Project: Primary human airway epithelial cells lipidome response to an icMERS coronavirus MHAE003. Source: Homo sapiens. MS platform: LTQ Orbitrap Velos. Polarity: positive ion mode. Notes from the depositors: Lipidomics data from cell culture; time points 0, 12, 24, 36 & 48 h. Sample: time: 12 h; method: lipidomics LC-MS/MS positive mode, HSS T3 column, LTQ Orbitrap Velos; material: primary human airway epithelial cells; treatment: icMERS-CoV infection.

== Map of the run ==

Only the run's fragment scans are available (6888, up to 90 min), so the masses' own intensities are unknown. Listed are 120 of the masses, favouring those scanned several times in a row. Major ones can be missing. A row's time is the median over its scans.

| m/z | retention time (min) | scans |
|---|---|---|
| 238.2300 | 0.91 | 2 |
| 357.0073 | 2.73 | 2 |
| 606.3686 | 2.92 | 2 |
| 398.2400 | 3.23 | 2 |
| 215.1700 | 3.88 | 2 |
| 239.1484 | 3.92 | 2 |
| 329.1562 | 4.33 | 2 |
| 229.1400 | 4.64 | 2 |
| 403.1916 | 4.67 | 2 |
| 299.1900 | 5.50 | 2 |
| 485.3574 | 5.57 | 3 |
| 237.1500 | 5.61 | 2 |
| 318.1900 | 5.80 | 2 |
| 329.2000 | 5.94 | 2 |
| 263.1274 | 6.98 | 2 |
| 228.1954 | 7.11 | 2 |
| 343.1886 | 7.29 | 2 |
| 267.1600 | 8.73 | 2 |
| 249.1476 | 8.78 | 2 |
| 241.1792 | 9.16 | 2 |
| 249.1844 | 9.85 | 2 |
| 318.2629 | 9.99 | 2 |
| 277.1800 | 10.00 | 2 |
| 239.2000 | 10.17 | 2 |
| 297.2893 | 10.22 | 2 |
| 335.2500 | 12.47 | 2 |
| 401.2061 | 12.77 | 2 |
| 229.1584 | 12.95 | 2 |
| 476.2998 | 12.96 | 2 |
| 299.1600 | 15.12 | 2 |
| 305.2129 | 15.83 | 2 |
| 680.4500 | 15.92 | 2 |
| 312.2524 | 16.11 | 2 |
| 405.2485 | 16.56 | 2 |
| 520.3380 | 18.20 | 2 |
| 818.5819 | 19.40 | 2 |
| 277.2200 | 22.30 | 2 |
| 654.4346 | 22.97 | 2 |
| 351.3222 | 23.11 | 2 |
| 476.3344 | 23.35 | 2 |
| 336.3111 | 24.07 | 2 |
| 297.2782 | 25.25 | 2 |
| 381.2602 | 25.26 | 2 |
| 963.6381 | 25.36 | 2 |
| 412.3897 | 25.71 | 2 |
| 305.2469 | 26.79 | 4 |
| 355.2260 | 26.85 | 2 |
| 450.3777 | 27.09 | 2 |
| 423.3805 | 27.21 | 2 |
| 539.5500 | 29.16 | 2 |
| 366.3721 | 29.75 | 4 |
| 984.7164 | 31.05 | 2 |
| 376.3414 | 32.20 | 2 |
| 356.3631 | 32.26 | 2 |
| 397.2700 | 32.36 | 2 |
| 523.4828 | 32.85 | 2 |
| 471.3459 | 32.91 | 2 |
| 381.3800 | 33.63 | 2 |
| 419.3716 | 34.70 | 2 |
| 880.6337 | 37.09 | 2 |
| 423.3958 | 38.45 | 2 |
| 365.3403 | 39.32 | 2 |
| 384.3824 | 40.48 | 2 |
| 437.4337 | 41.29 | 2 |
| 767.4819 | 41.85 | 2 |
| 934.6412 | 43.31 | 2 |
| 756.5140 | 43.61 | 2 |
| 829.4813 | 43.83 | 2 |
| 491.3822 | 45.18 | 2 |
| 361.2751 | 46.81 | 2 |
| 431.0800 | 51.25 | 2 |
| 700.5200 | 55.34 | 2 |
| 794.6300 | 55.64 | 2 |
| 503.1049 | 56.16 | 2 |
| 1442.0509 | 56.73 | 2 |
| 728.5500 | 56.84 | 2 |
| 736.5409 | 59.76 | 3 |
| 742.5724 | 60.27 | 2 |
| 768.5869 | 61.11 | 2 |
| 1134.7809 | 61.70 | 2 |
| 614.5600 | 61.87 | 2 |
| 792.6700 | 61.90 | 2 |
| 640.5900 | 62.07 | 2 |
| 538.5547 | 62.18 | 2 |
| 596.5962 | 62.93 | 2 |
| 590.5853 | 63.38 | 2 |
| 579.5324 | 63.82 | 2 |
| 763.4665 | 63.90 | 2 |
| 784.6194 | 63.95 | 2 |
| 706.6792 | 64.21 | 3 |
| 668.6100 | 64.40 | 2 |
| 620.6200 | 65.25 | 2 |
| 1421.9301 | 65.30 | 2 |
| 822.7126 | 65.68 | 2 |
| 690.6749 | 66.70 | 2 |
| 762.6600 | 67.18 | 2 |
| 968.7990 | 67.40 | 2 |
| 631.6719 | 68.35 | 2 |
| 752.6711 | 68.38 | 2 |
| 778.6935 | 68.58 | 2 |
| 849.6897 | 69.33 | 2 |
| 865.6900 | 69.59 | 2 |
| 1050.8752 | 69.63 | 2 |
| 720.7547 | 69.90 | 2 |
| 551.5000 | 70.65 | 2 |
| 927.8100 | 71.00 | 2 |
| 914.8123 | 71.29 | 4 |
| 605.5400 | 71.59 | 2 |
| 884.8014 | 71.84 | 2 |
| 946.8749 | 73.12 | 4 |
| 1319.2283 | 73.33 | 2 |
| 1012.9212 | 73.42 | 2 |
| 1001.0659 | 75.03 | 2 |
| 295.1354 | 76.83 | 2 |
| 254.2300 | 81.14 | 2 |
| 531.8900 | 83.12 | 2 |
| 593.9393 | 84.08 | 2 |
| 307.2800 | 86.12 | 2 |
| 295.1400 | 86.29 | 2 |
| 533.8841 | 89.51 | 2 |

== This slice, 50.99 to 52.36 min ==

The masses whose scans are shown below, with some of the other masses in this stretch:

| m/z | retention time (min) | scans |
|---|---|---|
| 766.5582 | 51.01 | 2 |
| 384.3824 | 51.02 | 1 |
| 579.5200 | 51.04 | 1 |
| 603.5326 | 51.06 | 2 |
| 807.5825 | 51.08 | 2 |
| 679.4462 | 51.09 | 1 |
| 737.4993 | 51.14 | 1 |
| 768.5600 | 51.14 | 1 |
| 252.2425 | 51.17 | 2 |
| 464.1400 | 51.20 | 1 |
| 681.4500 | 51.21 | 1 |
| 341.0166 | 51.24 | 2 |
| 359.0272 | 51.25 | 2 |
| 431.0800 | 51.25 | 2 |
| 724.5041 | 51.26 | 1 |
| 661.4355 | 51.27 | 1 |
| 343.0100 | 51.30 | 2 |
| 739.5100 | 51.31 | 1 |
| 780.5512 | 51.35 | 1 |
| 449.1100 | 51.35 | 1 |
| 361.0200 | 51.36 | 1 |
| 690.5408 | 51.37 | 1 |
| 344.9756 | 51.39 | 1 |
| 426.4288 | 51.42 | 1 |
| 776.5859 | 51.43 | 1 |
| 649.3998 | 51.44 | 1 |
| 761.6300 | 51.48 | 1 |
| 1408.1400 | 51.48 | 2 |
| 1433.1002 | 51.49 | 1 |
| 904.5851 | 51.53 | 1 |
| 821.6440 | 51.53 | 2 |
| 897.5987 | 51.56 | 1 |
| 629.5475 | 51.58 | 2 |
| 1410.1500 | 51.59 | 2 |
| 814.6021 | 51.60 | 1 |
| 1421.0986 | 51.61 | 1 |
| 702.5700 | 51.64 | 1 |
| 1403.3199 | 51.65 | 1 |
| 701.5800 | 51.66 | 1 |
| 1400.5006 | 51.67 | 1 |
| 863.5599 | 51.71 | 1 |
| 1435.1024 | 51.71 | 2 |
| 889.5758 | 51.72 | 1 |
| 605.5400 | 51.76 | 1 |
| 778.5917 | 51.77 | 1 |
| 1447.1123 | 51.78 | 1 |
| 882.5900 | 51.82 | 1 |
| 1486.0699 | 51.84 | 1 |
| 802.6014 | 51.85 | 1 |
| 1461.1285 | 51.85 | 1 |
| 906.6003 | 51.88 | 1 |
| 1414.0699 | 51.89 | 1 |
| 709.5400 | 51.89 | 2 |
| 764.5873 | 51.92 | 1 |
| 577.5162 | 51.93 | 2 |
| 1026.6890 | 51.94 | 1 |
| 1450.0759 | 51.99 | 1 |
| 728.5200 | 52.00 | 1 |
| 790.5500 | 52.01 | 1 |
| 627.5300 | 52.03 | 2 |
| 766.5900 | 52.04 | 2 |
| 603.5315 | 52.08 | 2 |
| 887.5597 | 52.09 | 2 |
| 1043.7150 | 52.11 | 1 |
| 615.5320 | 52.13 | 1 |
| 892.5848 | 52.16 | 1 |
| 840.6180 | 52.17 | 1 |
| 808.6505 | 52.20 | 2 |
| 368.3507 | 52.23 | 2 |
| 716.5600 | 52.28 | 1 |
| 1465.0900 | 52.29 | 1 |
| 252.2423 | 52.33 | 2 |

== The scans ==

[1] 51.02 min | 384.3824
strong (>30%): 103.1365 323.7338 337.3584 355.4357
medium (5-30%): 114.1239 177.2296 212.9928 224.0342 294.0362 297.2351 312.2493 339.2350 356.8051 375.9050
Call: Ion formula C24H50NO2+; adduct and structure open. Some main peaks are unassigned, so the spectrum may be mixed.

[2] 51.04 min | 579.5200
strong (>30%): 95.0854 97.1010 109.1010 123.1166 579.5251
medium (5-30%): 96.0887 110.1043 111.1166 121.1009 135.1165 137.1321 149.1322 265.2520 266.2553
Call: Small ions: 123.1166 C9H15+, 121.1009 C9H13+, 109.1010 C8H13+, 97.1010 C7H13+, 95.0854 C7H11+.

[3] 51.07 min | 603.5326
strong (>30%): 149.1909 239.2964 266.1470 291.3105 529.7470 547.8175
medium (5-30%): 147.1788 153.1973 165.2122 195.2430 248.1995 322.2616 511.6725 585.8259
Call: Ion formula C39H71O4+; adduct and structure open. A better scan would help confirm this.

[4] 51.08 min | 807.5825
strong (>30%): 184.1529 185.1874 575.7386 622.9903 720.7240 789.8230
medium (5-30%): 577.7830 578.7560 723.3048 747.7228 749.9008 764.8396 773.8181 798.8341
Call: Ion formula probably C42H84N2O10P+. A better scan would help confirm this. Some main peaks are unassigned, so the spectrum may be mixed.

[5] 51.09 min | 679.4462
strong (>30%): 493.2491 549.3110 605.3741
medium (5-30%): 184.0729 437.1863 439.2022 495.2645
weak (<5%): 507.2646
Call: Ranked ion formulas (unconfirmed): C44H59N2O4+, score 0.14.

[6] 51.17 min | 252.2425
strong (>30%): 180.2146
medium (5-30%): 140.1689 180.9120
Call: Ion formula C15H30N3+; adduct and structure open. A better scan would help confirm this. Some main peaks are unassigned, so the spectrum may be mixed.

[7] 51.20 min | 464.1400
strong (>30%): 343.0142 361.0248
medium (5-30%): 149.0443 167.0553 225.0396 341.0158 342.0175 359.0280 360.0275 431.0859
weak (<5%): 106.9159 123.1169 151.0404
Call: Ranked ion formulas (unconfirmed): C18H26NO13+, score 0.09.

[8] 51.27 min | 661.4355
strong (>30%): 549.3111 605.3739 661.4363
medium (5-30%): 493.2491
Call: Mass differences fit C4H8 to 605.3739. Ranked ion formulas (unconfirmed): C42H62O4P+, score 0.31.

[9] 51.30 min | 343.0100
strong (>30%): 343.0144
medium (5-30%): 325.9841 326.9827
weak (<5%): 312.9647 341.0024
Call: Likely inorganic or metal-containing ion. Estimated probability 0.80.

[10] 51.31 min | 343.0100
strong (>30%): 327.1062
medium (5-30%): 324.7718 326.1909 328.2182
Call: Likely inorganic or metal-containing ion. A better scan would help confirm this. Estimated probability 0.78.

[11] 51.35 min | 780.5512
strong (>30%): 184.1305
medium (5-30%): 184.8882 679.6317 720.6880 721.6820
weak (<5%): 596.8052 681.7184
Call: Ion formula probably C44H79NO8P+. A better scan would help confirm this. Some main peaks are unassigned, so the spectrum may be mixed.

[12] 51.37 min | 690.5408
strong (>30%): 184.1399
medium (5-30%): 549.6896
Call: Ion formula probably C38H77NO7P+. A better scan would help confirm this. Some main peaks are unassigned, so the spectrum may be mixed.

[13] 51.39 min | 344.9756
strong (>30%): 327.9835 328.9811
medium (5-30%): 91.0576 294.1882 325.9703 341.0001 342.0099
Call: Likely inorganic or metal-containing ion. Estimated probability 0.80.

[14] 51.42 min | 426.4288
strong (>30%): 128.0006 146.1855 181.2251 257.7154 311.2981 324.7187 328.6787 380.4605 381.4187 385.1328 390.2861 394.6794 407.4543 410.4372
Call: Ion formula probably C27H56NO2+. A better scan would help confirm this. Some main peaks are unassigned, so the spectrum may be mixed.

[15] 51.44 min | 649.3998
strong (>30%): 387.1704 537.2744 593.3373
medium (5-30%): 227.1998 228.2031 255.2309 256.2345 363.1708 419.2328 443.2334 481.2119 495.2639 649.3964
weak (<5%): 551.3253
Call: Mass differences fit C4H8 to 593.3373. Ranked ion formulas (unconfirmed): C40H58O5P+, score 0.09.

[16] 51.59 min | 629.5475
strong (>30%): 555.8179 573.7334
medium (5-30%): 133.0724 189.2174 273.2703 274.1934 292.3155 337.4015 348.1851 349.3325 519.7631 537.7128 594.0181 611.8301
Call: Ion formula C41H73O4+; adduct and structure open. A better scan would help confirm this.

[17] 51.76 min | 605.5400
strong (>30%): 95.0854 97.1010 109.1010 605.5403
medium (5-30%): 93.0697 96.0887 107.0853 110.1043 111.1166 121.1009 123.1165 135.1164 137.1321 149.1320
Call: Small ions: 123.1165 C9H15+, 121.1009 C9H13+, 109.1010 C8H13+, 97.1010 C7H13+, 95.0854 C7H11+. Ranked ion formulas (unconfirmed): C39H74O2P+, score 0.80. The first would be C39H73O2P as [M+H]+.

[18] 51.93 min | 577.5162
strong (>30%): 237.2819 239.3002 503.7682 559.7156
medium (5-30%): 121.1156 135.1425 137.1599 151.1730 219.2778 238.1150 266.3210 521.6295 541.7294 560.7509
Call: Ion formula C37H69O4+; adduct and structure open. A better scan would help confirm this.

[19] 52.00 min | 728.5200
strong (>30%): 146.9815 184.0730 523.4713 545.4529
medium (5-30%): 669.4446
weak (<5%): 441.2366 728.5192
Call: Mass differences fit C3H9N to 669.4446. Peaks explained: 669.4446 C35H67NaO8P+, 441.2366 C21H39NaO6P+, 146.9815 C2H5NaO4P+. C38H76NNaO8P+; most likely C38H76NO8P as [M+Na]+. No structure assigned. Estimated probability 0.90. Likely class: Glycerophospholipids.

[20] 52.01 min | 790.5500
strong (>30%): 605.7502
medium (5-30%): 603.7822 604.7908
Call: Ion formula probably C42H79NO10P+. What was isolated is the M+2 isotope of that ion.

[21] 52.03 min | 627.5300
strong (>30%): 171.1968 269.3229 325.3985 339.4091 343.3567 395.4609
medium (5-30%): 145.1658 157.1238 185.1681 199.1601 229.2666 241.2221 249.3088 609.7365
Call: Ion formula C41H71O4+; adduct and structure open. A better scan would help confirm this.

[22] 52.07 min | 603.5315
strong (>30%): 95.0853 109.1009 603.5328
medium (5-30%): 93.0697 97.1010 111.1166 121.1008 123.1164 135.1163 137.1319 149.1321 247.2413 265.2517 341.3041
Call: Fragment formulas: 121.1008 C9H13+, 109.1009 C8H13+, 97.1010 C7H13+, 95.0853 C7H11+. C39H71O4+; most likely C39H72O5 as [M+H-H2O]+. No structure assigned. Estimated probability 0.90.

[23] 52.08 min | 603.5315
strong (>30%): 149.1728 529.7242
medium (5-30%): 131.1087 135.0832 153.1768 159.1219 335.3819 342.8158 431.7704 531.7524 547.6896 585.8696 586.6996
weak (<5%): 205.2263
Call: Ion formula C39H71O4+; adduct and structure open. A better scan would help confirm this.

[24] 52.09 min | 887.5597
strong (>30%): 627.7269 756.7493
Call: Ion formula probably C52H80NaO10+. Some main peaks are unassigned, so the spectrum may be mixed.

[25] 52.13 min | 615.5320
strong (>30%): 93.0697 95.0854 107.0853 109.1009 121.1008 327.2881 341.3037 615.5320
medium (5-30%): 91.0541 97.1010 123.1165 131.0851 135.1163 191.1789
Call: Assigned product ions: 341.3037 C21H41O3+, 327.2881 C20H39O3+, 95.0854 C7H11+. Ion formula probably C40H71O4+. Estimated probability 0.87.

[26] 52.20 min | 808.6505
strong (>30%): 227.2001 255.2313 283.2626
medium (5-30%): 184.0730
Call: Fragment formulas: 283.2626 C18H35O2+, 255.2313 C16H31O2+, 227.2001 C14H27O2+. Tentatively CCCCCCCCCCCCCCCC(=O)OCCOCCOCCOCCOCCOCCOCCOCCOC(=O)CCCCCCCCCCC or a related isomer (C44H86O11, [M+NH4]+). Estimated probability 0.54.

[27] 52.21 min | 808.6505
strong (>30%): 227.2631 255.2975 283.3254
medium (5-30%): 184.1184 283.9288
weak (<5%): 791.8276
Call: Ion formula C44H90NO11+; adduct and structure open. A better scan would help confirm this. Some main peaks are unassigned, so the spectrum may be mixed.

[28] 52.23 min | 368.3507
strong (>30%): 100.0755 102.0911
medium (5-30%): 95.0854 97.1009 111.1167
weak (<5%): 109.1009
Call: C23H46NO2+; most likely C23H45NO2 as [M+H]+. No structure assigned. Estimated probability 0.76.

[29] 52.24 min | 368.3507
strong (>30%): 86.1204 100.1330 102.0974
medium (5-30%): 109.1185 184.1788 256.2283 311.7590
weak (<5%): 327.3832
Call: Ion formula probably C23H46NO2+. Some main peaks are unassigned, so the spectrum may be mixed.

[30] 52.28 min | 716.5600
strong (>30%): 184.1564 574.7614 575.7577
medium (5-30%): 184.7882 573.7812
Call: Ion formula probably C40H79NO7P+. A better scan would help confirm this. Some main peaks are unassigned, so the spectrum may be mixed.

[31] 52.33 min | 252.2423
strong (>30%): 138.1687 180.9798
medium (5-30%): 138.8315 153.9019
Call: Ion formula C15H30N3+; adduct and structure open. A better scan would help confirm this. Some main peaks are unassigned, so the spectrum may be mixed.

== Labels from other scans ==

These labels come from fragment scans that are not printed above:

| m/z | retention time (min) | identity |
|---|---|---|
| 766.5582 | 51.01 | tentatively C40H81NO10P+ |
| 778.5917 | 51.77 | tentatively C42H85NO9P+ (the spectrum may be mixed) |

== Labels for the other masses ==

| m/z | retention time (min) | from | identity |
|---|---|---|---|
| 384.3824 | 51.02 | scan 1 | probably C24H50NO2+ (the spectrum may be mixed) |
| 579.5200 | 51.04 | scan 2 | unlabelled |
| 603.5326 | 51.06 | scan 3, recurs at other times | probably C39H71O4+ (perhaps background, or a peak's tail) |
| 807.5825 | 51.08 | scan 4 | tentatively C42H84N2O10P+ (the spectrum may be mixed) |
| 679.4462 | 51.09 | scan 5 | unlabelled |
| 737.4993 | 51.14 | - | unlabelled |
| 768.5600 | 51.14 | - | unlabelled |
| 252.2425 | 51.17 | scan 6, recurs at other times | probably C15H30N3+ (the spectrum may be mixed) (perhaps background, or a peak's tail) |
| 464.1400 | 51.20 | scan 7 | unlabelled |
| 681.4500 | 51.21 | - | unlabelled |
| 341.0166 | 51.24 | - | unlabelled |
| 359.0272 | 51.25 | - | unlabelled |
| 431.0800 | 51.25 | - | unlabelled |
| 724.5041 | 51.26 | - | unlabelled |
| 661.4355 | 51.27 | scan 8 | unlabelled |
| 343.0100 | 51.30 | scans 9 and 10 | probably an inorganic or metal-containing ion |
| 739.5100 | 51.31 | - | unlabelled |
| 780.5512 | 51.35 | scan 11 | tentatively C44H79NO8P+ (the spectrum may be mixed) |
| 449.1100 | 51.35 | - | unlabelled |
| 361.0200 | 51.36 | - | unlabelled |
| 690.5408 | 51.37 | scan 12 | tentatively C38H77NO7P+ (the spectrum may be mixed) |
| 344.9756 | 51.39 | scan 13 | probably an inorganic or metal-containing ion |
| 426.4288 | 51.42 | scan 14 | tentatively C27H56NO2+ (the spectrum may be mixed) |
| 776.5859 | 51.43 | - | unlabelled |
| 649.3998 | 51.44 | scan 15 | unlabelled |
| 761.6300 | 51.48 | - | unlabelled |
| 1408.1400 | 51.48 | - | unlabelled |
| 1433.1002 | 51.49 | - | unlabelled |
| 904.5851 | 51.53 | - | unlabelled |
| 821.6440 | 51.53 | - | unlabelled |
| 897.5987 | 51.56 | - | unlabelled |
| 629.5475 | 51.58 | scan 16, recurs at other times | probably C41H73O4+ (perhaps background, or a peak's tail) |
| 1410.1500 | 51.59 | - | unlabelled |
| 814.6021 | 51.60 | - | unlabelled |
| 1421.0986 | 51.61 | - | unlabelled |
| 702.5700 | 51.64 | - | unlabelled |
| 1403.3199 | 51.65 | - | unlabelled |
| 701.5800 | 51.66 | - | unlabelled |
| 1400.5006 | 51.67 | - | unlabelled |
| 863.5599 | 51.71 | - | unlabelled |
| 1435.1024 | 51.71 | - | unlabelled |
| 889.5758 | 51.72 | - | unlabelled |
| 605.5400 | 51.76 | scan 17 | unlabelled |
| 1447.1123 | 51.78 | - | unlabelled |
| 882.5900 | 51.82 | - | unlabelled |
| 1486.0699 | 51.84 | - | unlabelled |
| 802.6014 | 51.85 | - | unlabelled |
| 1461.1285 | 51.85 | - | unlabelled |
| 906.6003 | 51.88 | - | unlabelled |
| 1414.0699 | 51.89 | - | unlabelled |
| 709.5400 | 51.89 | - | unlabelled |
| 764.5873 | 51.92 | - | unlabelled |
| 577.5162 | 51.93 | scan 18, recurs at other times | probably C37H69O4+ (perhaps background, or a peak's tail) |
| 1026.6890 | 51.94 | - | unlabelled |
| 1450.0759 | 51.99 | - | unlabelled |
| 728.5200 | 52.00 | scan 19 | probably C38H76NO8P [M+Na]+ |
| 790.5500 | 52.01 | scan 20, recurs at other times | perhaps an isotope peak of C42H79NO10P+ (perhaps background, or a peak's tail) |
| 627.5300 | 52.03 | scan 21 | probably C41H71O4+ |
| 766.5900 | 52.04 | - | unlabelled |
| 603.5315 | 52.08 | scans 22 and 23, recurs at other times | probably C39H72O5 [M+H-H2O]+ (perhaps background, or a peak's tail) |
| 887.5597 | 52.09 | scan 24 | tentatively C52H80NaO10+ (the spectrum may be mixed) |
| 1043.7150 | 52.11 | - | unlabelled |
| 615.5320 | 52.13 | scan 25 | tentatively C40H71O4+ |
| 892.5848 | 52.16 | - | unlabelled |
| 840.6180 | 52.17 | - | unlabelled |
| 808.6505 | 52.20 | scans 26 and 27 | tentatively CCCCCCCCCCCCCCCC(=O)OCCOCCOCCOCCOCCOCCOCCOCCOC(=O)CCCCCCCCCCC or an isomer, C44H86O11 [M+NH4]+, usually a lab contaminant |
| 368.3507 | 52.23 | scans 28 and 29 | probably C23H45NO2 [M+H]+ |
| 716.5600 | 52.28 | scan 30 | tentatively C40H79NO7P+ (the spectrum may be mixed) |
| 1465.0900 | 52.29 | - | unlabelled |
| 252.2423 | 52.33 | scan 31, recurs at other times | probably C15H30N3+ (the spectrum may be mixed) (perhaps background, or a peak's tail) |